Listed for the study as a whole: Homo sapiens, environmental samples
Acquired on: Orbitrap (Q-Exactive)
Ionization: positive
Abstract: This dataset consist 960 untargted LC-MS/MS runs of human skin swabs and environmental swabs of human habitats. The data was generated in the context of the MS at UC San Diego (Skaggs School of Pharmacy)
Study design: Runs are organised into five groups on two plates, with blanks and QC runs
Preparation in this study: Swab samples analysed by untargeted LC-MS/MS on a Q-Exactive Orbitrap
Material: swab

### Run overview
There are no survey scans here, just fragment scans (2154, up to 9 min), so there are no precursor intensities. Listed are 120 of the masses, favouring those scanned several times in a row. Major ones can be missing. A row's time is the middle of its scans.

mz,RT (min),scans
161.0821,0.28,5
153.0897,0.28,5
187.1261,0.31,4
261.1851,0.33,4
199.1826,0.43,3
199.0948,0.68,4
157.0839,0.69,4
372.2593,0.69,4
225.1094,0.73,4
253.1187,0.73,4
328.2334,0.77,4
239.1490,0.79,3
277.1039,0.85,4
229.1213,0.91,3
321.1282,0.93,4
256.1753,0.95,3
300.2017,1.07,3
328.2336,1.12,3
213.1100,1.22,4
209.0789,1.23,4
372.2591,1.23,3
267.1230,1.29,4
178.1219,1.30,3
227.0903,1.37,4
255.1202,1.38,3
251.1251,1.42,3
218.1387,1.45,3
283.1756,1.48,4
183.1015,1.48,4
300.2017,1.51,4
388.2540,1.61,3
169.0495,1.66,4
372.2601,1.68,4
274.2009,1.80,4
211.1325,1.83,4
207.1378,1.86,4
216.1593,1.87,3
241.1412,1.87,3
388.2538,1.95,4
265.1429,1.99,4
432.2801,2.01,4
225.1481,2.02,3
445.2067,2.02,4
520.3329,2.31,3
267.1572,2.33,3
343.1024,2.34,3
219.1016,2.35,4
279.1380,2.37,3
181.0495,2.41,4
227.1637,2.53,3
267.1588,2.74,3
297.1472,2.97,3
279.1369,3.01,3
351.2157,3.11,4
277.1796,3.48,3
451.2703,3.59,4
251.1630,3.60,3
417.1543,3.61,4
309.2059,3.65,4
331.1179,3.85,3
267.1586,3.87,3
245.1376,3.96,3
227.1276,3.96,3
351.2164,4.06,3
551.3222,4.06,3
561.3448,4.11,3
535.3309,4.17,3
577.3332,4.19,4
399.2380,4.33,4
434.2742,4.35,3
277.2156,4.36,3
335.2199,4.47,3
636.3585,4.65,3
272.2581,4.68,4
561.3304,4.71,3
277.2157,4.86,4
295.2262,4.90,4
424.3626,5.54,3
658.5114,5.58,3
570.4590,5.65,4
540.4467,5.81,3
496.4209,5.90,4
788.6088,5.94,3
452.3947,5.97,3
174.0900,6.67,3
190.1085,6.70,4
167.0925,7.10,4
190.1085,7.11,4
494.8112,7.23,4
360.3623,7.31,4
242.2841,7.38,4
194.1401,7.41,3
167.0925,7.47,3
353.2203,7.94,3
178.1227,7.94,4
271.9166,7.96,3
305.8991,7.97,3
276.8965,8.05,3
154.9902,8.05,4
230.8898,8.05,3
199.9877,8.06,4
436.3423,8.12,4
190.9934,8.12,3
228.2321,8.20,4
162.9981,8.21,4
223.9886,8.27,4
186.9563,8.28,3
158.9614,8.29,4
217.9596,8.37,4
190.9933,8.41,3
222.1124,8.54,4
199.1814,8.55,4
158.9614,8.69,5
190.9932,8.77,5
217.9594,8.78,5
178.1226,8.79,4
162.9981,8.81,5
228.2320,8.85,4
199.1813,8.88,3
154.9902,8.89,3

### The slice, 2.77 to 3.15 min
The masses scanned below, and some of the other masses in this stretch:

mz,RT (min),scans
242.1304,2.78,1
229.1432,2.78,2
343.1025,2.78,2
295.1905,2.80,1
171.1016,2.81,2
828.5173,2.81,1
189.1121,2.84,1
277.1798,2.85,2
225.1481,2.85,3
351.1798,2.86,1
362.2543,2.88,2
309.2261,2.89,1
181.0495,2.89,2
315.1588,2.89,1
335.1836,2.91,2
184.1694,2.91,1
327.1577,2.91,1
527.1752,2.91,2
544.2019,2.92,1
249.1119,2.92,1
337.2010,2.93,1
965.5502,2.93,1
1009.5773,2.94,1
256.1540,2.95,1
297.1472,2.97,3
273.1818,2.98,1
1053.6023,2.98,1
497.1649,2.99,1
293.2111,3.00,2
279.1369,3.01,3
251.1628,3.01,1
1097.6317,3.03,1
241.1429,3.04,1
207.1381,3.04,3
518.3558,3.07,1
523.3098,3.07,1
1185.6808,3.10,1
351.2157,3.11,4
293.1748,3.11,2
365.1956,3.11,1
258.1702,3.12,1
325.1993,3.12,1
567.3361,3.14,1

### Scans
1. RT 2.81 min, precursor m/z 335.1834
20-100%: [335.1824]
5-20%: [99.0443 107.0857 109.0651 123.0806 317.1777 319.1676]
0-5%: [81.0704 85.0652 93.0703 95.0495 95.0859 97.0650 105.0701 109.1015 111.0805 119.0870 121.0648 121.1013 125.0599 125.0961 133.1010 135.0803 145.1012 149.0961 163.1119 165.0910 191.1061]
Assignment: C17H28NaO5+; most likely C17H28O5 as [M+Na]+. No structure assigned. This scan alone may not settle the call.
Peak assignments:
  335.1824 C17H28NaO5+ (precursor)
  191.1061 C12H15O2+
  165.0910 C10H13O2+
  163.1119 C11H15O+
  149.0961 C10H13O+
  145.1012 C11H13+
  133.1010 C10H13+
  125.0599 C7H9O2+
  121.0648 C8H9O+
  111.0805 C7H11O+
  109.1015 C8H13+
  109.0651 C7H9O+
  107.0857 C8H11+
  105.0701 C8H9+
  99.0443 C5H7O2+
  97.0650 C6H9O+
  95.0859 C7H11+
  95.0495 C6H7O+
  93.0703 C7H9+
  85.0652 C5H9O+
  81.0704 C6H9+

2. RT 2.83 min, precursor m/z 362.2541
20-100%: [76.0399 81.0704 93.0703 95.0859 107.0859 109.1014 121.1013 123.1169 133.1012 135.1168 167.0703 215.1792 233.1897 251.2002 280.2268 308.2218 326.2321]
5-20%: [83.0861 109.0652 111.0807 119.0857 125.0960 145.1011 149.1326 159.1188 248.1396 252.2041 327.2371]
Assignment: C18H36NO6+; most likely C18H35NO6 as [M+H]+. No structure assigned.
Candidates for C18H35NO6 [M+H]+, with the chance of each:
  O=C(O)CNC(=O)CCCCCCCC(O)C(O)CCCCCCO (in silico) (0.16)
  something else (0.84)
Peak assignments:
  326.2321 C18H32NO4+ loss of 2 H2O
  308.2218 C18H30NO3+ loss of 3 H2O
  280.2268 C17H30NO2+
  251.2002 C16H27O2+
  248.1396 C15H20O3+•
  233.1897 C16H25O+
  215.1792 C16H23+
  167.0703 C9H11O3+
  149.1326 C11H17+
  145.1011 C11H13+
  135.1168 C10H15+
  133.1012 C10H13+
  123.1169 C9H15+
  119.0857 C9H11+
  111.0807 C7H11O+
  109.1014 C8H13+
  109.0652 C7H9O+
  107.0859 C8H11+
  95.0859 C7H11+
  93.0703 C7H9+
  83.0861 C6H11+
  81.0704 C6H9+
  76.0399 C2H6NO2+

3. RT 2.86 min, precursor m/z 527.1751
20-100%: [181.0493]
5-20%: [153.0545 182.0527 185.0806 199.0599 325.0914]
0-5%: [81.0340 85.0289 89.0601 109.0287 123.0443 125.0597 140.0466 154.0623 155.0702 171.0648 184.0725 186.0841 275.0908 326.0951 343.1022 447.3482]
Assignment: Tentatively COc1cc(C(=O)OCC2OC(Oc3cc(OC)c(OC)c(OC)c3)C(O)C(O)C2O)cc(OC)c1O or a related isomer (C24H30O13, [M+H]+).
Candidates for C24H30O13 [M+H]+, with the chance of each:
  COc1cc(C(=O)OCC2OC(Oc3cc(OC)c(OC)c(OC)c3)C(O)C(O)C2O)cc(OC)c1O (0.12)
  COc1cc(OC)c(OC2OC(COC(=O)c3cc(OC)c(O)c(OC)c3)C(O)C(O)C2O)c(OC)c1 (in silico) (0.04)
  something else (0.84)
Peak assignments:
  325.0914 C15H17O8+
  199.0599 C9H11O5+
  185.0806 C9H13O4+
  181.0493 C9H9O4+
  155.0702 C8H11O3+
  153.0545 C8H9O3+

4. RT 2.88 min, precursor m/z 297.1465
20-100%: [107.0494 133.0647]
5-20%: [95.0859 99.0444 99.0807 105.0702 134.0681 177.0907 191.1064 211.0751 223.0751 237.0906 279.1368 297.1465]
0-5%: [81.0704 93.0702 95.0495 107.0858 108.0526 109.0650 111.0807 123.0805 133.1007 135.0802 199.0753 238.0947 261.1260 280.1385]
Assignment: Ion formula C19H21O3+; adduct and structure open.
Peak assignments:
  297.1465 C19H21O3+ (precursor)
  279.1368 C19H19O2+ loss of H2O
  237.0906 C16H13O2+ loss of C3H8O
  223.0751 C15H11O2+ loss of C4H10O
  211.0751 C14H11O2+ loss of C5H10O
  191.1064 C12H15O2+
  177.0907 C11H13O2+
  133.0647 C9H9O+
  109.0650 C7H9O+
  107.0494 C7H7O+
  105.0702 C8H9+
  99.0807 C6H11O+
  99.0444 C5H7O2+
  95.0859 C7H11+
  81.0704 C6H9+

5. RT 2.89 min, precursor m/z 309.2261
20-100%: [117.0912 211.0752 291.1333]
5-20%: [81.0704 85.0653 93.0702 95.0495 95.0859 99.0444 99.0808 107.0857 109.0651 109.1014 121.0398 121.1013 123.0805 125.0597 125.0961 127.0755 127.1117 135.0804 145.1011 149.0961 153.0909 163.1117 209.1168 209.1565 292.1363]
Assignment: Ion formula C15H33O6+; adduct and structure open. This scan alone may not settle the call.

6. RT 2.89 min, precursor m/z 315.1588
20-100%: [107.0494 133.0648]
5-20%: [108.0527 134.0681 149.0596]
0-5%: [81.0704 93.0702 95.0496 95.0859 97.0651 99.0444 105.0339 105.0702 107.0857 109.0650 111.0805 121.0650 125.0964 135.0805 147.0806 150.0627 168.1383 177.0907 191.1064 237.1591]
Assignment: Formula C19H22O4, ion [M+H]+. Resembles Platyphyllonol (O=C(CCc1ccc(O)cc1)CC(O)CCc1ccc(O)cc1) but not peak for peak; possibly an isomer.
Peak assignments:
  147.0806 C10H11O+
  133.0648 C9H9O+
  121.0650 C8H9O+
  107.0494 C7H7O+
  105.0702 C8H9+
  97.0651 C6H9O+

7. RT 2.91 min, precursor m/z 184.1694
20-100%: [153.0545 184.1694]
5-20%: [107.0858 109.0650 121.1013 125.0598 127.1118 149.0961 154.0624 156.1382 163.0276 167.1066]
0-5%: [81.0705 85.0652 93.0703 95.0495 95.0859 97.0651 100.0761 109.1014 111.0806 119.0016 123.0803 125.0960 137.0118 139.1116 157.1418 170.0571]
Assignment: Best ion formula, uncertain: C11H22NO+.

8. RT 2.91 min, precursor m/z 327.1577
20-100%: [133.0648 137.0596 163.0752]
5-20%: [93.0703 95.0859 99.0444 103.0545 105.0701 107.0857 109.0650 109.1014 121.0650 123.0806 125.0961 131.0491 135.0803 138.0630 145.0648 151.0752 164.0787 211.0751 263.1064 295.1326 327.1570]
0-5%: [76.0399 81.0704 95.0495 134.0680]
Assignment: Ion formula C20H23O4+; adduct and structure open.
Peak assignments:
  327.1570 C20H23O4+ (precursor)
  295.1326 C19H19O3+ loss of CH4O
  263.1064 C18H15O2+
  211.0751 C14H11O2+
  163.0752 C10H11O2+
  151.0752 C9H11O2+
  145.0648 C10H9O+
  137.0596 C8H9O2+
  133.0648 C9H9O+
  131.0491 C9H7O+
  121.0650 C8H9O+
  109.1014 C8H13+
  109.0650 C7H9O+
  107.0857 C8H11+
  105.0701 C8H9+
  103.0545 C8H7+
  99.0444 C5H7O2+
  95.0859 C7H11+
  95.0495 C6H7O+
  93.0703 C7H9+
  81.0704 C6H9+

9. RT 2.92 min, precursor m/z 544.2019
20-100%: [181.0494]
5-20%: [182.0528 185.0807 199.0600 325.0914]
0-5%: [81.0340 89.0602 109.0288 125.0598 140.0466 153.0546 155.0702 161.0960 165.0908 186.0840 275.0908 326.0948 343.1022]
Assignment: Appears at about the same time as scan 3, and together they fit one molecule, C24H30O13, as [M+H]+ there and [M+NH4]+ here. Tentatively COc1cc(C(=O)OCC2OC(Oc3cc(OC)c(OC)c(OC)c3)C(O)C(O)C2O)cc(OC)c1O or a related isomer (C24H30O13, [M+NH4]+). Class: Tannins.
Candidates for C24H30O13 [M+NH4]+, with the chance of each:
  COc1cc(C(=O)OCC2OC(Oc3cc(OC)c(OC)c(OC)c3)C(O)C(O)C2O)cc(OC)c1O (0.38)
  something else (0.62)
Peak assignments:
  325.0914 C15H17O8+
  199.0600 C9H11O5+
  185.0807 C9H13O4+
  181.0494 C9H9O4+
  155.0702 C8H11O3+
  153.0546 C8H9O3+

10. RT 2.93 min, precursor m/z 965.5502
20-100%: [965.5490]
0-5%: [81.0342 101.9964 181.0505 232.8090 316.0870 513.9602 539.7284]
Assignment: Ion formula C42H86NaO22+; adduct and structure open. This ion alone may not settle the call.

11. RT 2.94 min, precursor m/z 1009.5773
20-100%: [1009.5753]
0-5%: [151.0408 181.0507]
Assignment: Best ion formula, uncertain: C44H90NaO23+. This ion alone may not settle the call.

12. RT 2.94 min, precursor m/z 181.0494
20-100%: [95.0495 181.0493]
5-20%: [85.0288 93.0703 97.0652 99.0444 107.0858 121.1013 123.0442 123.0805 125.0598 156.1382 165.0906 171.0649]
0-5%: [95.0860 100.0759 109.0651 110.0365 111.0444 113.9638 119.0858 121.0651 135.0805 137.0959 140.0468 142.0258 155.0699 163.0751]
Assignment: Ion formula C9H9O4+; adduct and structure open. This scan alone may not settle the call.

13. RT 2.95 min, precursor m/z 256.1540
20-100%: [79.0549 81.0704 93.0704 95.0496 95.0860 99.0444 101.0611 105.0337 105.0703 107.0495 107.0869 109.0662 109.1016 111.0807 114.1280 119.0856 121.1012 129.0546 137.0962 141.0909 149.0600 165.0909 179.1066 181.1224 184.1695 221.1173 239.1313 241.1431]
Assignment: Ion formula C13H22NO4+; adduct and structure open.
Peak assignments:
  221.1173 C13H17O3+ loss of H2O + NH3
  184.1695 C11H22NO+ loss of C2O3
  181.1224 C11H17O2+ loss of C2H5NO2
  179.1066 C11H15O2+ loss of C2H7NO2
  165.0909 C10H13O2+ loss of C3H9NO2
  141.0909 C8H13O2+
  137.0962 C9H13O+
  129.0546 C6H9O3+
  119.0856 C9H11+
  111.0807 C7H11O+
  109.1016 C8H13+
  107.0495 C7H7O+
  105.0703 C8H9+
  105.0337 C7H5O+
  99.0444 C5H7O2+
  95.0860 C7H11+
  95.0496 C6H7O+
  93.0704 C7H9+
  81.0704 C6H9+
  79.0549 C6H7+

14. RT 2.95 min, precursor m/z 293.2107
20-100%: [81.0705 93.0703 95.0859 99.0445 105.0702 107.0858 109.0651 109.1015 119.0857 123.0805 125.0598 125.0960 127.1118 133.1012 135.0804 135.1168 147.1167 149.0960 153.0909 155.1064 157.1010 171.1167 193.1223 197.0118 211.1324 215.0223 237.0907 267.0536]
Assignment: C18H29O3+; most likely C18H28O3 as [M+H]+. No structure assigned.
Peak assignments:
  211.1324 C12H19O3+ loss of C6H10
  193.1223 C12H17O2+
  157.1010 C12H13+
  155.1064 C9H15O2+
  153.0909 C9H13O2+
  149.0960 C10H13O+
  147.1167 C11H15+
  135.1168 C10H15+
  133.1012 C10H13+
  127.1118 C8H15O+
  125.0598 C7H9O2+
  119.0857 C9H11+
  109.1015 C8H13+
  109.0651 C7H9O+
  107.0858 C8H11+
  105.0702 C8H9+
  99.0445 C5H7O2+
  95.0859 C7H11+
  93.0703 C7H9+
  81.0705 C6H9+

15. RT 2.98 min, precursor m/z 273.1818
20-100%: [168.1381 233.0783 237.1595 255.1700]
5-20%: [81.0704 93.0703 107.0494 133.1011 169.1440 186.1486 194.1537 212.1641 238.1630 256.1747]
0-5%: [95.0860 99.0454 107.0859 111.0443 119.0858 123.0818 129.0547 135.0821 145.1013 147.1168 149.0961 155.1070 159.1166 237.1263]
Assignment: Best ion formula, uncertain: C13H25N2O4+.
Peak assignments:
  255.1700 C13H23N2O3+ loss of H2O
  237.1595 C13H21N2O2+ loss of 2 H2O
  212.1641 C12H22NO2+ loss of CH3NO2
  194.1537 C12H20NO+ loss of CH5NO3
  186.1486 C10H20NO2+ loss of C3H5NO2
  168.1381 C10H18NO+
  133.1011 C10H13+
  129.0547 C6H9O3+
  119.0858 C9H11+
  111.0443 C6H7O2+
  107.0859 C8H11+
  107.0494 C7H7O+
  95.0860 C7H11+
  93.0703 C7H9+
  81.0704 C6H9+

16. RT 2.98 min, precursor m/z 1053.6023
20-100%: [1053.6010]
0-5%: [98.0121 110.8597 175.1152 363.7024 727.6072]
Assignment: Best ion formula, uncertain: C46H94NaO24+. This ion alone may not settle the call.

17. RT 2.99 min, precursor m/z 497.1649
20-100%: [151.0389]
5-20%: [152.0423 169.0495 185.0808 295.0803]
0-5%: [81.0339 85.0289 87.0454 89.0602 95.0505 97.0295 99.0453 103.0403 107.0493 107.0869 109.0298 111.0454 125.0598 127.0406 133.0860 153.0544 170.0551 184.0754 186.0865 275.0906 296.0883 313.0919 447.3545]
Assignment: Tentatively COc1cc(C(=O)OCC2OC(Oc3cc(OC)c(OC)c(OC)c3)C(O)C(O)C2O)ccc1O or a related isomer (C23H28O12, [M+H]+).
Peak assignments:
  295.0803 C14H15O7+
  185.0808 C9H13O4+
  169.0495 C8H9O4+
  153.0544 C8H9O3+
  151.0389 C8H7O3+
  125.0598 C7H9O2+
  89.0602 C4H9O2+

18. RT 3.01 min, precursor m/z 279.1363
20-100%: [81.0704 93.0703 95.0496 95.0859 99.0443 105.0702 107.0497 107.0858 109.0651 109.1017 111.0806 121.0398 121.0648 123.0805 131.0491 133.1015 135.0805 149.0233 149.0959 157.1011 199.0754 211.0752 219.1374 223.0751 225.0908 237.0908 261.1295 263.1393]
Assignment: Precursor loses C3H6 to 237.0908, C4H8 to 223.0751, C5H8 to 211.0752. By mass alone: 157.1011 C12H13+, 133.1015 C10H13+, 111.0806 C7H11O+, 109.1017 C8H13+, 109.0651 C7H9O+, 107.0858 C8H11+, 107.0497 C7H7O+, 105.0702 C8H9+, 99.0443 C5H7O2+, 95.0859 C7H11+, 95.0496 C6H7O+, 93.0703 C7H9+, 81.0704 C6H9+. No confident formula. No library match.

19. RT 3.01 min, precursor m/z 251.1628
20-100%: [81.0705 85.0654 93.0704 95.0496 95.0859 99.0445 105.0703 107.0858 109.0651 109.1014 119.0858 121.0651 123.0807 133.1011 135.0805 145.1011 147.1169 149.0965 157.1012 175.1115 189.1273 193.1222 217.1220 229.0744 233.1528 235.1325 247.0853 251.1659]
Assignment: C15H23O3+; most likely C15H22O3 as [M+H]+. No structure assigned. This scan alone may not settle the call.
Peak assignments:
  251.1659 C15H23O3+ (precursor)
  235.1325 C14H19O3+ loss of CH4
  233.1528 C15H21O2+ loss of H2O
  217.1220 C14H17O2+
  193.1222 C12H17O2+ loss of C3H6O
  189.1273 C13H17O+ loss of C2H6O2
  175.1115 C12H15O+ loss of C3H8O2
  157.1012 C12H13+
  149.0965 C10H13O+
  147.1169 C11H15+
  145.1011 C11H13+
  133.1011 C10H13+
  121.0651 C8H9O+
  119.0858 C9H11+
  109.1014 C8H13+
  109.0651 C7H9O+
  107.0858 C8H11+
  105.0703 C8H9+
  99.0445 C5H7O2+
  95.0859 C7H11+
  95.0496 C6H7O+
  93.0704 C7H9+
  85.0654 C5H9O+
  81.0705 C6H9+

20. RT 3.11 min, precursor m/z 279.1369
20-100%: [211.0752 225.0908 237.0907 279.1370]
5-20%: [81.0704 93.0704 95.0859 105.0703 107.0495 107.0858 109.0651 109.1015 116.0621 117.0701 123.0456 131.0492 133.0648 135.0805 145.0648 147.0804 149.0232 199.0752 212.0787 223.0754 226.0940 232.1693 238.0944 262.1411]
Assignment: Tentatively Oc1ccc2cc1Oc1ccc(cc1)CCC=CC=CC2 or a related isomer (C19H18O2, [M+H]+).
Candidates for C19H18O2 [M+H]+, with the chance of each:
  Oc1ccc2cc1Oc1ccc(cc1)CCC=CC=CC2 (0.41)
  Oc1ccc2cc1-c1cc(ccc1O)CCC=CC=CC2 (0.03)
  something else (0.56)
Peak assignments:
  279.1370 C19H19O2+ (precursor)
  237.0907 C16H13O2+ loss of C3H6
  225.0908 C15H13O2+ loss of C4H6
  223.0754 C15H11O2+ loss of C4H8
  211.0752 C14H11O2+ loss of C5H8
  199.0752 C13H11O2+ loss of C6H8
  147.0804 C10H11O+
  145.0648 C10H9O+
  133.0648 C9H9O+
  131.0492 C9H7O+
  117.0701 C9H9+
  109.1015 C8H13+
  109.0651 C7H9O+
  107.0858 C8H11+
  107.0495 C7H7O+
  105.0703 C8H9+
  95.0859 C7H11+
  93.0704 C7H9+
  81.0704 C6H9+

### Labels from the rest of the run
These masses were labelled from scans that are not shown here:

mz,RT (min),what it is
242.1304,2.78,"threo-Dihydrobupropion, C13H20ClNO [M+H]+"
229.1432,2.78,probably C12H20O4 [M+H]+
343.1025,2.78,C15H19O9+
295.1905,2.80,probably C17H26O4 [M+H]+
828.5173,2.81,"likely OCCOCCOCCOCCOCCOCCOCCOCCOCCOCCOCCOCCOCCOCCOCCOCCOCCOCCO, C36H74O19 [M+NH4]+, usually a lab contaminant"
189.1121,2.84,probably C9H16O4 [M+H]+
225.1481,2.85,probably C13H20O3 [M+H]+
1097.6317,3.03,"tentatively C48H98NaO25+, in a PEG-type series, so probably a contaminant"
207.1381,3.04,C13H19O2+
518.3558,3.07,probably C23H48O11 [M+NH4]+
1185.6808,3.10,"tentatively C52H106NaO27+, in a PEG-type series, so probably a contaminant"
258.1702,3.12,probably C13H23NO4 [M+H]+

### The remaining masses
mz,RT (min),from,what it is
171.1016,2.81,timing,probably [M+H-H2O]+ of the molecule that gives 189.1121 (C9H16O4)
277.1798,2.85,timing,probably [M+H-H2O]+ of the molecule that gives 295.1905 (C17H26O4)
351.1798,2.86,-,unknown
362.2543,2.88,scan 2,probably C18H35NO6 [M+H]+
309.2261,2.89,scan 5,probably C15H33O6+
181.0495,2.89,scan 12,probably C9H9O4+
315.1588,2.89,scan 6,"tentatively Platyphyllonol or an isomer, C19H22O4 [M+H]+"
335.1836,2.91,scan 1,probably C17H28O5 [M+Na]+
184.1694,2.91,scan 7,tentatively C11H22NO+
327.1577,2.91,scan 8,C20H23O4+
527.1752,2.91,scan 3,"tentatively COc1cc(C(=O)OCC2OC(Oc3cc(OC)c(OC)c(OC)c3)C(O)C(O)C2O)cc(OC)c1O or an isomer, C24H30O13 [M+H]+"
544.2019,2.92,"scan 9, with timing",probably [M+NH4]+ of the molecule that gives 527.1752 (C24H30O13)
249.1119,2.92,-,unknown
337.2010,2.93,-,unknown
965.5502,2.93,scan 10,"probably C42H86NaO22+, in a PEG-type series, so probably a contaminant"
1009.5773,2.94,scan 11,"tentatively C44H90NaO23+, in a PEG-type series, so probably a contaminant"
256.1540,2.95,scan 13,C13H22NO4+
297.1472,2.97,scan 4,C19H21O3+
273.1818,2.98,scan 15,tentatively C13H25N2O4+
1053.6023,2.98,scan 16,"tentatively C46H94NaO24+, in a PEG-type series, so probably a contaminant"
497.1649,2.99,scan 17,"tentatively COc1cc(C(=O)OCC2OC(Oc3cc(OC)c(OC)c(OC)c3)C(O)C(O)C2O)ccc1O or an isomer, C23H28O12 [M+H]+"
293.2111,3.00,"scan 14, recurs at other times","probably C18H28O3 [M+H]+ (perhaps background, or a peak's tail)"
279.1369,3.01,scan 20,"tentatively Oc1ccc2cc1Oc1ccc(cc1)CCC=CC=CC2 or an isomer, C19H18O2 [M+H]+"
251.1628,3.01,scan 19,probably C15H22O3 [M+H]+
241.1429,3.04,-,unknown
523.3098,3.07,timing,probably [M+Na]+ of the molecule that gives 518.3558 (C23H48O11)
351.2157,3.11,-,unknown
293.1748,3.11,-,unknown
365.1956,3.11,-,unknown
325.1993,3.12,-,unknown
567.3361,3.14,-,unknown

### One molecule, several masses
- At 2.80 min, 2 masses probably come from one molecule, C17H26O4: 295.1905 [M+H]+ and 277.1798 [M+H-H2O]+.
- At 2.84 min, 2 masses probably come from one molecule, C9H16O4: 189.1121 [M+H]+ and 171.1016 [M+H-H2O]+.
- At 2.91 min, 2 masses probably come from one molecule, tentatively COc1cc(C(=O)OCC2OC(Oc3cc(OC)c(OC)c(OC)c3)C(O)C(O)C2O)cc(OC)c1O or an isomer (C24H30O13): 527.1752 [M+H]+ and 544.2019 [M+NH4]+.
- At 3.07 min, 2 masses probably come from one molecule, C23H48O11: 518.3558 [M+NH4]+ and 523.3098 [M+Na]+.